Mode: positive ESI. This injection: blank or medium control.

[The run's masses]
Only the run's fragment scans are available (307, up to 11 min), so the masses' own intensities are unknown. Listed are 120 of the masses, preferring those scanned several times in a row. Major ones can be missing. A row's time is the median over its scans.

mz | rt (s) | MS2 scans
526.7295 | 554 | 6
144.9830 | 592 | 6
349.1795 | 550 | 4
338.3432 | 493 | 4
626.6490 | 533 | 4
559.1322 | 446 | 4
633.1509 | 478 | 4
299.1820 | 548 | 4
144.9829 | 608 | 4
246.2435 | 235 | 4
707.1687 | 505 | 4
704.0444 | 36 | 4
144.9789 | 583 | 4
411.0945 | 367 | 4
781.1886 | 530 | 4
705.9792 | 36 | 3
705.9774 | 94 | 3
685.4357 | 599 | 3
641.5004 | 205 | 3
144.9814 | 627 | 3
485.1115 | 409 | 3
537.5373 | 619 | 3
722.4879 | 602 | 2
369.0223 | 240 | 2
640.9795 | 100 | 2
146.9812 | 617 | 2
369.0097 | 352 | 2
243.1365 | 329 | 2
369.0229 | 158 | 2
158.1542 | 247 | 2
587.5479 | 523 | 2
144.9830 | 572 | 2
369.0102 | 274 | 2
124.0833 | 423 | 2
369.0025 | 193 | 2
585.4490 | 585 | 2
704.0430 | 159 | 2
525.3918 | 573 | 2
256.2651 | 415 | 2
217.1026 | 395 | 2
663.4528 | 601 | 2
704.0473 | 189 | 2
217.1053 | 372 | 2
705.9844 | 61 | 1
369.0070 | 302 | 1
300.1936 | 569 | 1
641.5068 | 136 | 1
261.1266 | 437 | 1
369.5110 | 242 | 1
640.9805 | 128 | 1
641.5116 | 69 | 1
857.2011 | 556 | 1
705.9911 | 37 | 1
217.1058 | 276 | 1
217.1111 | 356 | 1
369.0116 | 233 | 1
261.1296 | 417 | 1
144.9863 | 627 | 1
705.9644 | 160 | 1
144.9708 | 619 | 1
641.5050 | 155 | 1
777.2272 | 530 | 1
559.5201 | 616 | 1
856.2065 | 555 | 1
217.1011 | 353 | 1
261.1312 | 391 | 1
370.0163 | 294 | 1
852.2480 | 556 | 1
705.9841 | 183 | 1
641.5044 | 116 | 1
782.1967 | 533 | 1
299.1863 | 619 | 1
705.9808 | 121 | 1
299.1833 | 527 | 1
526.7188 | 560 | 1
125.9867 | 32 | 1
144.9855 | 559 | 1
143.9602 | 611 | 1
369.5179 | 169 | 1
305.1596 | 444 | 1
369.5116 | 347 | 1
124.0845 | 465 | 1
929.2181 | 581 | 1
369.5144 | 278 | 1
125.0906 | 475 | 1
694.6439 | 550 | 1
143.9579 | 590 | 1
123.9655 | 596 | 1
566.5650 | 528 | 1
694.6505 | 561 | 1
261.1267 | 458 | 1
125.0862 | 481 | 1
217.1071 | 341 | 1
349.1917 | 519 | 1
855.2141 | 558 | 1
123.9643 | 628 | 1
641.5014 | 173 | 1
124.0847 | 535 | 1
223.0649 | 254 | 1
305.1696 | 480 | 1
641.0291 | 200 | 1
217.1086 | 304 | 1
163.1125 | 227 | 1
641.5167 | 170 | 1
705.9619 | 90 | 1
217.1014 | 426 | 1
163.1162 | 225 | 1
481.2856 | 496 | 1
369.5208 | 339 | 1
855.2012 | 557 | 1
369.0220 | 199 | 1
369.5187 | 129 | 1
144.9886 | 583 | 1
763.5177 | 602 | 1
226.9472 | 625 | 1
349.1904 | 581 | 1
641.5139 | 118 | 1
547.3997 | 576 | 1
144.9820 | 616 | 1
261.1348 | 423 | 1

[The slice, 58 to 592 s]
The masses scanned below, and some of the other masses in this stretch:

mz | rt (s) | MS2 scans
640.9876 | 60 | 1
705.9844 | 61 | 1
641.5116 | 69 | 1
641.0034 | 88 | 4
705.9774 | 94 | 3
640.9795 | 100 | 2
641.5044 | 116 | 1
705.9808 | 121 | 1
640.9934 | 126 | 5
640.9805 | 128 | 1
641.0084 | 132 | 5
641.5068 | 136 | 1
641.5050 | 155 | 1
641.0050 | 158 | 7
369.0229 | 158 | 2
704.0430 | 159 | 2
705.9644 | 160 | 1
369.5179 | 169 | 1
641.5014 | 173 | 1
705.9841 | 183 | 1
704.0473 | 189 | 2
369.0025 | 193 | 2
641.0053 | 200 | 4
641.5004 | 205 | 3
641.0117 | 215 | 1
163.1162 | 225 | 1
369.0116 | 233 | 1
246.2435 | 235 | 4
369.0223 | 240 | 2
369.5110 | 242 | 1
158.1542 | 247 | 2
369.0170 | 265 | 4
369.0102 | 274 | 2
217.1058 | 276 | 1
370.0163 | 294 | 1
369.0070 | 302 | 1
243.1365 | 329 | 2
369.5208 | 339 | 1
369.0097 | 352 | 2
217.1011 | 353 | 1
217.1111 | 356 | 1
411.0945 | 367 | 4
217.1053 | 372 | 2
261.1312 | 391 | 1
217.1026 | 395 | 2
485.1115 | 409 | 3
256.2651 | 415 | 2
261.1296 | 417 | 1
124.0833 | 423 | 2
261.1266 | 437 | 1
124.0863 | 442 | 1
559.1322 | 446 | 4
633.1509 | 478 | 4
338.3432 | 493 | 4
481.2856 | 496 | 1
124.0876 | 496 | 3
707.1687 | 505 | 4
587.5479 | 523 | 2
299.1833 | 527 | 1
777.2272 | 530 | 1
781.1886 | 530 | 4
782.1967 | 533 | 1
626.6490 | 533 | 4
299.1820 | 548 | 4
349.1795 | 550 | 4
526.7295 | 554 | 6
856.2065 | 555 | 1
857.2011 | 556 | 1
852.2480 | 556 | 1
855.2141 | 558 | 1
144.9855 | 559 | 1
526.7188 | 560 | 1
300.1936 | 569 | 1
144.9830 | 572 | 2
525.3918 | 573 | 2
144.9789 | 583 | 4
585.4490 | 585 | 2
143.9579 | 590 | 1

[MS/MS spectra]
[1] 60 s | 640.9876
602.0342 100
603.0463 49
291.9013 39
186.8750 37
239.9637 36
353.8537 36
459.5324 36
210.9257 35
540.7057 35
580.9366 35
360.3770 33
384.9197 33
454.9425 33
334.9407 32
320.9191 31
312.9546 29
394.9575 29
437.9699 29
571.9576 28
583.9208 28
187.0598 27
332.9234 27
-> Likely inorganic or metal-containing ion. Confidence 0.65.

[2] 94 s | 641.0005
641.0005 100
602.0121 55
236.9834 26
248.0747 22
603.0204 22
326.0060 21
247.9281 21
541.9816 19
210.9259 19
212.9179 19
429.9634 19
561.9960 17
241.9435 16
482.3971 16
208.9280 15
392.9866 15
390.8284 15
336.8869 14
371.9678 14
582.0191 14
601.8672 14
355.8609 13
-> Likely inorganic or metal-containing ion. Confidence 0.65.

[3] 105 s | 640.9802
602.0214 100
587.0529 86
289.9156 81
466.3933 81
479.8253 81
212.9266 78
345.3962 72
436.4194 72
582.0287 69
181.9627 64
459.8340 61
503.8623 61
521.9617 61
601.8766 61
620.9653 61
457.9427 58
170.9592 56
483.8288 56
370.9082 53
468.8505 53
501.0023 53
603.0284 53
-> Likely inorganic or metal-containing ion. Confidence 0.65.

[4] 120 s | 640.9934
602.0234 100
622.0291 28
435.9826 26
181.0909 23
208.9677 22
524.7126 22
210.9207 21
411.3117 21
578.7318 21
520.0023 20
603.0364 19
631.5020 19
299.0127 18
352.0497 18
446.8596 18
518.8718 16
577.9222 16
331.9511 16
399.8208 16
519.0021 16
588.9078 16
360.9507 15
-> Likely inorganic or metal-containing ion. Confidence 0.65.

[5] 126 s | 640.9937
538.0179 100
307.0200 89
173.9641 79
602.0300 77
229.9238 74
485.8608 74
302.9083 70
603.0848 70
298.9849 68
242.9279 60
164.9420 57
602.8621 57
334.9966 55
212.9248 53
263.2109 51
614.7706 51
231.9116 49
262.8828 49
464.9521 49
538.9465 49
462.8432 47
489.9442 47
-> Likely inorganic or metal-containing ion. Confidence 0.65.

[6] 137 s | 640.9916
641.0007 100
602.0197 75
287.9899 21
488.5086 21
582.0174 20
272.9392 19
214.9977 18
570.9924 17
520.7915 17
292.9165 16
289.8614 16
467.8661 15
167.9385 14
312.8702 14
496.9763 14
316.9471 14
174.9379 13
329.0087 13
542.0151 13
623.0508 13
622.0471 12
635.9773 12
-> Likely inorganic or metal-containing ion. Confidence 0.65.

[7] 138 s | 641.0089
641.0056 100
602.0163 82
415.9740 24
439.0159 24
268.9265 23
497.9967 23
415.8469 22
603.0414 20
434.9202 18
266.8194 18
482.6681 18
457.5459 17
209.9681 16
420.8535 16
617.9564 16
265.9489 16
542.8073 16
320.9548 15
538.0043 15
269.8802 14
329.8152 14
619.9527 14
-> Likely inorganic or metal-containing ion. Confidence 0.65.

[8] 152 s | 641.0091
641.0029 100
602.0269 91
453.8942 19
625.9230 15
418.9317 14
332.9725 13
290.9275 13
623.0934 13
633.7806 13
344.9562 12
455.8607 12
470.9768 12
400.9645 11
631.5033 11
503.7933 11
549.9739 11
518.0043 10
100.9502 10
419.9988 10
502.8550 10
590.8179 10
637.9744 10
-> Likely inorganic or metal-containing ion. Confidence 0.65.

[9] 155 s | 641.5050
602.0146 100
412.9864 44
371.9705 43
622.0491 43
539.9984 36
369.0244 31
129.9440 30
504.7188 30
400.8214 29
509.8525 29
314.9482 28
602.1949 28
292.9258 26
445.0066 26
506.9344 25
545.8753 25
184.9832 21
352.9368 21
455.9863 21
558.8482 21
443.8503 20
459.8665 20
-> Likely inorganic or metal-containing ion. Confidence 0.65.

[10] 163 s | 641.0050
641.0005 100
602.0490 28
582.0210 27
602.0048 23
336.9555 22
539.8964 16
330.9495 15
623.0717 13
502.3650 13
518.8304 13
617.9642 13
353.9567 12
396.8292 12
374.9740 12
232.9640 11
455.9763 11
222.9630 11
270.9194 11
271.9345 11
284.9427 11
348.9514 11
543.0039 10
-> Likely inorganic or metal-containing ion. Confidence 0.65.

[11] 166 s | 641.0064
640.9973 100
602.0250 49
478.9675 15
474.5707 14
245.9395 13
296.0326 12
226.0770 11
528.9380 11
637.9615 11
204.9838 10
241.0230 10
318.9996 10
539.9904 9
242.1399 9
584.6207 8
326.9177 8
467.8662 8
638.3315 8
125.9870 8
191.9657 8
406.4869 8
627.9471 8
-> Likely inorganic or metal-containing ion. Confidence 0.65.

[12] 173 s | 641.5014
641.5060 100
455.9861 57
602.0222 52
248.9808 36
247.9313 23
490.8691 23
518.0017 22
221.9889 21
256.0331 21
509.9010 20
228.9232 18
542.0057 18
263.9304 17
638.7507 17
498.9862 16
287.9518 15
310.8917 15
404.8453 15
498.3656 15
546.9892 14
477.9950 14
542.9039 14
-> Likely inorganic or metal-containing ion. Confidence 0.65.

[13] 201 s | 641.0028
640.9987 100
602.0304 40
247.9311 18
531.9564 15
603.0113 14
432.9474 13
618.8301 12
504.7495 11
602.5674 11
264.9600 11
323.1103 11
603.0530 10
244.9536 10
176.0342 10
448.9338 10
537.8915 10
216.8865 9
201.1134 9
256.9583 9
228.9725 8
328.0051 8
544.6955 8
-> Likely inorganic or metal-containing ion. Confidence 0.65.

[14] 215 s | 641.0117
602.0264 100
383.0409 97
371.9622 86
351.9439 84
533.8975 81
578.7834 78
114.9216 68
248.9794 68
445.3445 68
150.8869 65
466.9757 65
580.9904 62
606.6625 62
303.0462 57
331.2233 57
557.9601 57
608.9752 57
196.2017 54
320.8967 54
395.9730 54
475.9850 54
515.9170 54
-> Likely inorganic or metal-containing ion. Confidence 0.65.

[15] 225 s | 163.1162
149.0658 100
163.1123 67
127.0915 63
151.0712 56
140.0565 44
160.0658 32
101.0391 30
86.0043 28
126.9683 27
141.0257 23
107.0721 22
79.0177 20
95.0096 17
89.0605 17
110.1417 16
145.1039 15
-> Not annotated.

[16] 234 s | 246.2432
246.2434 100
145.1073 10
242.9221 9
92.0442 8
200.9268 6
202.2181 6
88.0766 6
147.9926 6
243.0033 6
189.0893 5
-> Ion formula probably C14H32NO2+.

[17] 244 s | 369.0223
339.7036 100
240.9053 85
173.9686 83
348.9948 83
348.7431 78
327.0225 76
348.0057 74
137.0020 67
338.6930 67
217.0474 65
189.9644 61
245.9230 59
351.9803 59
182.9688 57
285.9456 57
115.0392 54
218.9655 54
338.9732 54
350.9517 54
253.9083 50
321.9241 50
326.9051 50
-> Likely inorganic or metal-containing ion. Confidence 0.65.

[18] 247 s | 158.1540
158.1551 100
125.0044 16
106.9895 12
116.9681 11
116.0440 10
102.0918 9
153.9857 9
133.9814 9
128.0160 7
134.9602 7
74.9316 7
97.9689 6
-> Ion formula probably C9H20NO+.

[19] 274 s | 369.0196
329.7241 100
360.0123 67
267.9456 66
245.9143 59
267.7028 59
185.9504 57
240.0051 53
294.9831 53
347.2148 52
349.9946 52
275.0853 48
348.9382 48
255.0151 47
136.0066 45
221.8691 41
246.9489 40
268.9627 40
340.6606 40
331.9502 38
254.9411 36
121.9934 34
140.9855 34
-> Likely inorganic or metal-containing ion. Confidence 0.65.

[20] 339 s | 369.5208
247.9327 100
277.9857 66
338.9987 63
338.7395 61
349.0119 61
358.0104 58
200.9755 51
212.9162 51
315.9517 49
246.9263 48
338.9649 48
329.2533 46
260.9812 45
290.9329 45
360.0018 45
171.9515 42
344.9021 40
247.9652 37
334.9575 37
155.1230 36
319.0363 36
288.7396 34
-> Likely inorganic or metal-containing ion. Confidence 0.65.

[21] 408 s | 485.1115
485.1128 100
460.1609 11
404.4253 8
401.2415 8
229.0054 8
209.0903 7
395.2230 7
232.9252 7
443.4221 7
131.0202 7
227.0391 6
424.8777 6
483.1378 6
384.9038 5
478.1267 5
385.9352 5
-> Ion formula probably C23H21F3N2NaO3S+. Another ion of the same compound would help confirm this.

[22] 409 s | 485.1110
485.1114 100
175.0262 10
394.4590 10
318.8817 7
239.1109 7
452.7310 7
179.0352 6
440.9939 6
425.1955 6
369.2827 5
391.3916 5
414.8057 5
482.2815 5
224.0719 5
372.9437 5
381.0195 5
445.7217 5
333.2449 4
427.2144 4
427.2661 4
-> Ion formula probably C23H21F3N2NaO3S+. Another ion of the same compound would help confirm this.

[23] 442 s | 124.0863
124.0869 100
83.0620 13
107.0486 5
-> Ion formula C6H10N3+; adduct and structure open. A better scan would help confirm this.

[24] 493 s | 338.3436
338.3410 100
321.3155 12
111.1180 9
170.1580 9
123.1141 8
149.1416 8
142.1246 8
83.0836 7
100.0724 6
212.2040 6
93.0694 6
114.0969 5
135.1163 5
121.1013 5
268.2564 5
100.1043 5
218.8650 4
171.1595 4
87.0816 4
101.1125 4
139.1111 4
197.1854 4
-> Precursor loses NH3 to 321.3155.

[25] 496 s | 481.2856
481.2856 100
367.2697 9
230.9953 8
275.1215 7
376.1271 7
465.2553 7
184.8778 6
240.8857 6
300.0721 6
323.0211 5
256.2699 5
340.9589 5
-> Ion formula probably C28H43NaO3P+. Another ion of the same compound would help confirm this.

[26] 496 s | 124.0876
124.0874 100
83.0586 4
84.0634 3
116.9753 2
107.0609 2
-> Ion formula probably C6H10N3+. A better scan would help confirm this.

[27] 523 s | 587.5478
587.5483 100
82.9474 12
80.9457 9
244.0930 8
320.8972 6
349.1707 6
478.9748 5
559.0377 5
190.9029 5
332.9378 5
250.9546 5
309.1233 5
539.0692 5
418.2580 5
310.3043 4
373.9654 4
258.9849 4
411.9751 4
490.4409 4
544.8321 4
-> Ion formula probably C36H72N2NaO2+. Another ion of the same compound would help confirm this.

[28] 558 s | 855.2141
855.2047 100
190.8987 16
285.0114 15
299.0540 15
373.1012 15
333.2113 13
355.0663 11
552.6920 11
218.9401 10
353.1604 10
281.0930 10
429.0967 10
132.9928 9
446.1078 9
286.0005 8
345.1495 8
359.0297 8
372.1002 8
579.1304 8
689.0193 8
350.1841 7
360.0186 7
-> Ion formula probably C42H40NaO18+. A better scan would help confirm this. Confidence 0.77.
Assigned peaks: m/z 281.0930 C19H14NaO+; m/z 299.0540 C16H11O6+; m/z 345.1495 C23H21O3+; m/z 350.1841 C21H27NaO3+•; m/z 353.1604 C18H25O7+; m/z 355.0663 C15H15O10+; m/z 372.1002 C23H16O5+•; m/z 429.0967 C25H17O7+; m/z 579.1304 C24H28NaO15+; m/z 855.2047 C42H40NaO18+ precursor

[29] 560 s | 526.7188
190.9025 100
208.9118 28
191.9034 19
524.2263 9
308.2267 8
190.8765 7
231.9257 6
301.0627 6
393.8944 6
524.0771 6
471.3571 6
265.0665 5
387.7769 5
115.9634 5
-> Likely inorganic or metal-containing ion. Confidence 0.80.

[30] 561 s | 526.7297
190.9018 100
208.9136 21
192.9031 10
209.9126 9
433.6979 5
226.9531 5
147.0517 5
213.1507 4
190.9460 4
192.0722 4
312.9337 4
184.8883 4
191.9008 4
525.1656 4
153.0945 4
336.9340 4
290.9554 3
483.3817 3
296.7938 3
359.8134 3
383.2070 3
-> Likely inorganic or metal-containing ion. Confidence 0.80.

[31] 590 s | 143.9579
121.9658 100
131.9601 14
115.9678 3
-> Likely inorganic or metal-containing ion. A better scan would help confirm this. Confidence 0.78.

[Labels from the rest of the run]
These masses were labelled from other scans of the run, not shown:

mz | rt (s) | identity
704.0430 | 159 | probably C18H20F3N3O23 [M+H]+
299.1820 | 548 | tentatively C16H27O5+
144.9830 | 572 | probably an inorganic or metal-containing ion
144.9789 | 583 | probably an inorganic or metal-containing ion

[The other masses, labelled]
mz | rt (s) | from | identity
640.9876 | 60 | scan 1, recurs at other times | probably an inorganic or metal-containing ion (perhaps background, or a peak's tail)
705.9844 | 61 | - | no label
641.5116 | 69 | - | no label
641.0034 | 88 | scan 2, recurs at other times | probably an inorganic or metal-containing ion (perhaps background, or a peak's tail)
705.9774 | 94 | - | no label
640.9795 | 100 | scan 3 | probably an inorganic or metal-containing ion
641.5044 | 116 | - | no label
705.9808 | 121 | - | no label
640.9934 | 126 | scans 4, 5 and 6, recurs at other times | probably an inorganic or metal-containing ion (perhaps background, or a peak's tail)
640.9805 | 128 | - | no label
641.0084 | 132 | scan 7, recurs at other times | probably an inorganic or metal-containing ion (perhaps background, or a peak's tail)
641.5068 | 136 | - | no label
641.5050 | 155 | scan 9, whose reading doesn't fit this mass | no label
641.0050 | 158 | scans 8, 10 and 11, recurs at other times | probably an inorganic or metal-containing ion (perhaps background, or a peak's tail)
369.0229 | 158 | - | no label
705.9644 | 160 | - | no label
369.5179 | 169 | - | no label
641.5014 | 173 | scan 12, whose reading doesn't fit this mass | no label
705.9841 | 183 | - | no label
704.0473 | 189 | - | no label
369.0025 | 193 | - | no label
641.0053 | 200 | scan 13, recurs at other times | probably an inorganic or metal-containing ion (perhaps background, or a peak's tail)
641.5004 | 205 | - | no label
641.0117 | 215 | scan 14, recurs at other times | probably an inorganic or metal-containing ion (perhaps background, or a peak's tail)
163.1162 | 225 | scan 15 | no label
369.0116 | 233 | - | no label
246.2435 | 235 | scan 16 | tentatively C14H32NO2+
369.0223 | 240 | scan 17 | probably an inorganic or metal-containing ion
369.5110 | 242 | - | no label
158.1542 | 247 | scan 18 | tentatively C9H20NO+
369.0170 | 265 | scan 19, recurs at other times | probably an inorganic or metal-containing ion (perhaps background, or a peak's tail)
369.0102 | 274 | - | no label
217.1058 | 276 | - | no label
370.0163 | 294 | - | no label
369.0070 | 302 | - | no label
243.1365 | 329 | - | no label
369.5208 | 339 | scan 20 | probably an inorganic or metal-containing ion
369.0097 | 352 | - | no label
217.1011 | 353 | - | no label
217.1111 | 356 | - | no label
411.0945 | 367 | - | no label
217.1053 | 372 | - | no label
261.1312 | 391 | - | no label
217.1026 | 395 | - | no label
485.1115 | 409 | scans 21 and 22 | tentatively C23H21F3N2NaO3S+
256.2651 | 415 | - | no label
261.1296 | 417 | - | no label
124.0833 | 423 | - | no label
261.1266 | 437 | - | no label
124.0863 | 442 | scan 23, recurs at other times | probably C6H10N3+ (perhaps background, or a peak's tail)
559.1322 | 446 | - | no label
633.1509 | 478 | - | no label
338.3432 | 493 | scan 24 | no label
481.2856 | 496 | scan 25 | tentatively C28H43NaO3P+
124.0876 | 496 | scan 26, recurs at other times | tentatively C6H10N3+ (perhaps background, or a peak's tail)
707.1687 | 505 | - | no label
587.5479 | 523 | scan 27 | tentatively C36H72N2NaO2+
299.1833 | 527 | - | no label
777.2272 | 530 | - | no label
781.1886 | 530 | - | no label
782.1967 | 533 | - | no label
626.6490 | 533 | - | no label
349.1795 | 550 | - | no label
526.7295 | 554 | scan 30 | probably an inorganic or metal-containing ion
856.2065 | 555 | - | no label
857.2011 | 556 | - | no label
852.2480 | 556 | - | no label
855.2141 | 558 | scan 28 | tentatively C42H40NaO18+
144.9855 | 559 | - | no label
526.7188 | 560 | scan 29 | probably an inorganic or metal-containing ion
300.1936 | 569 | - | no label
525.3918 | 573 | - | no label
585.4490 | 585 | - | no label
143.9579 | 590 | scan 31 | probably an inorganic or metal-containing ion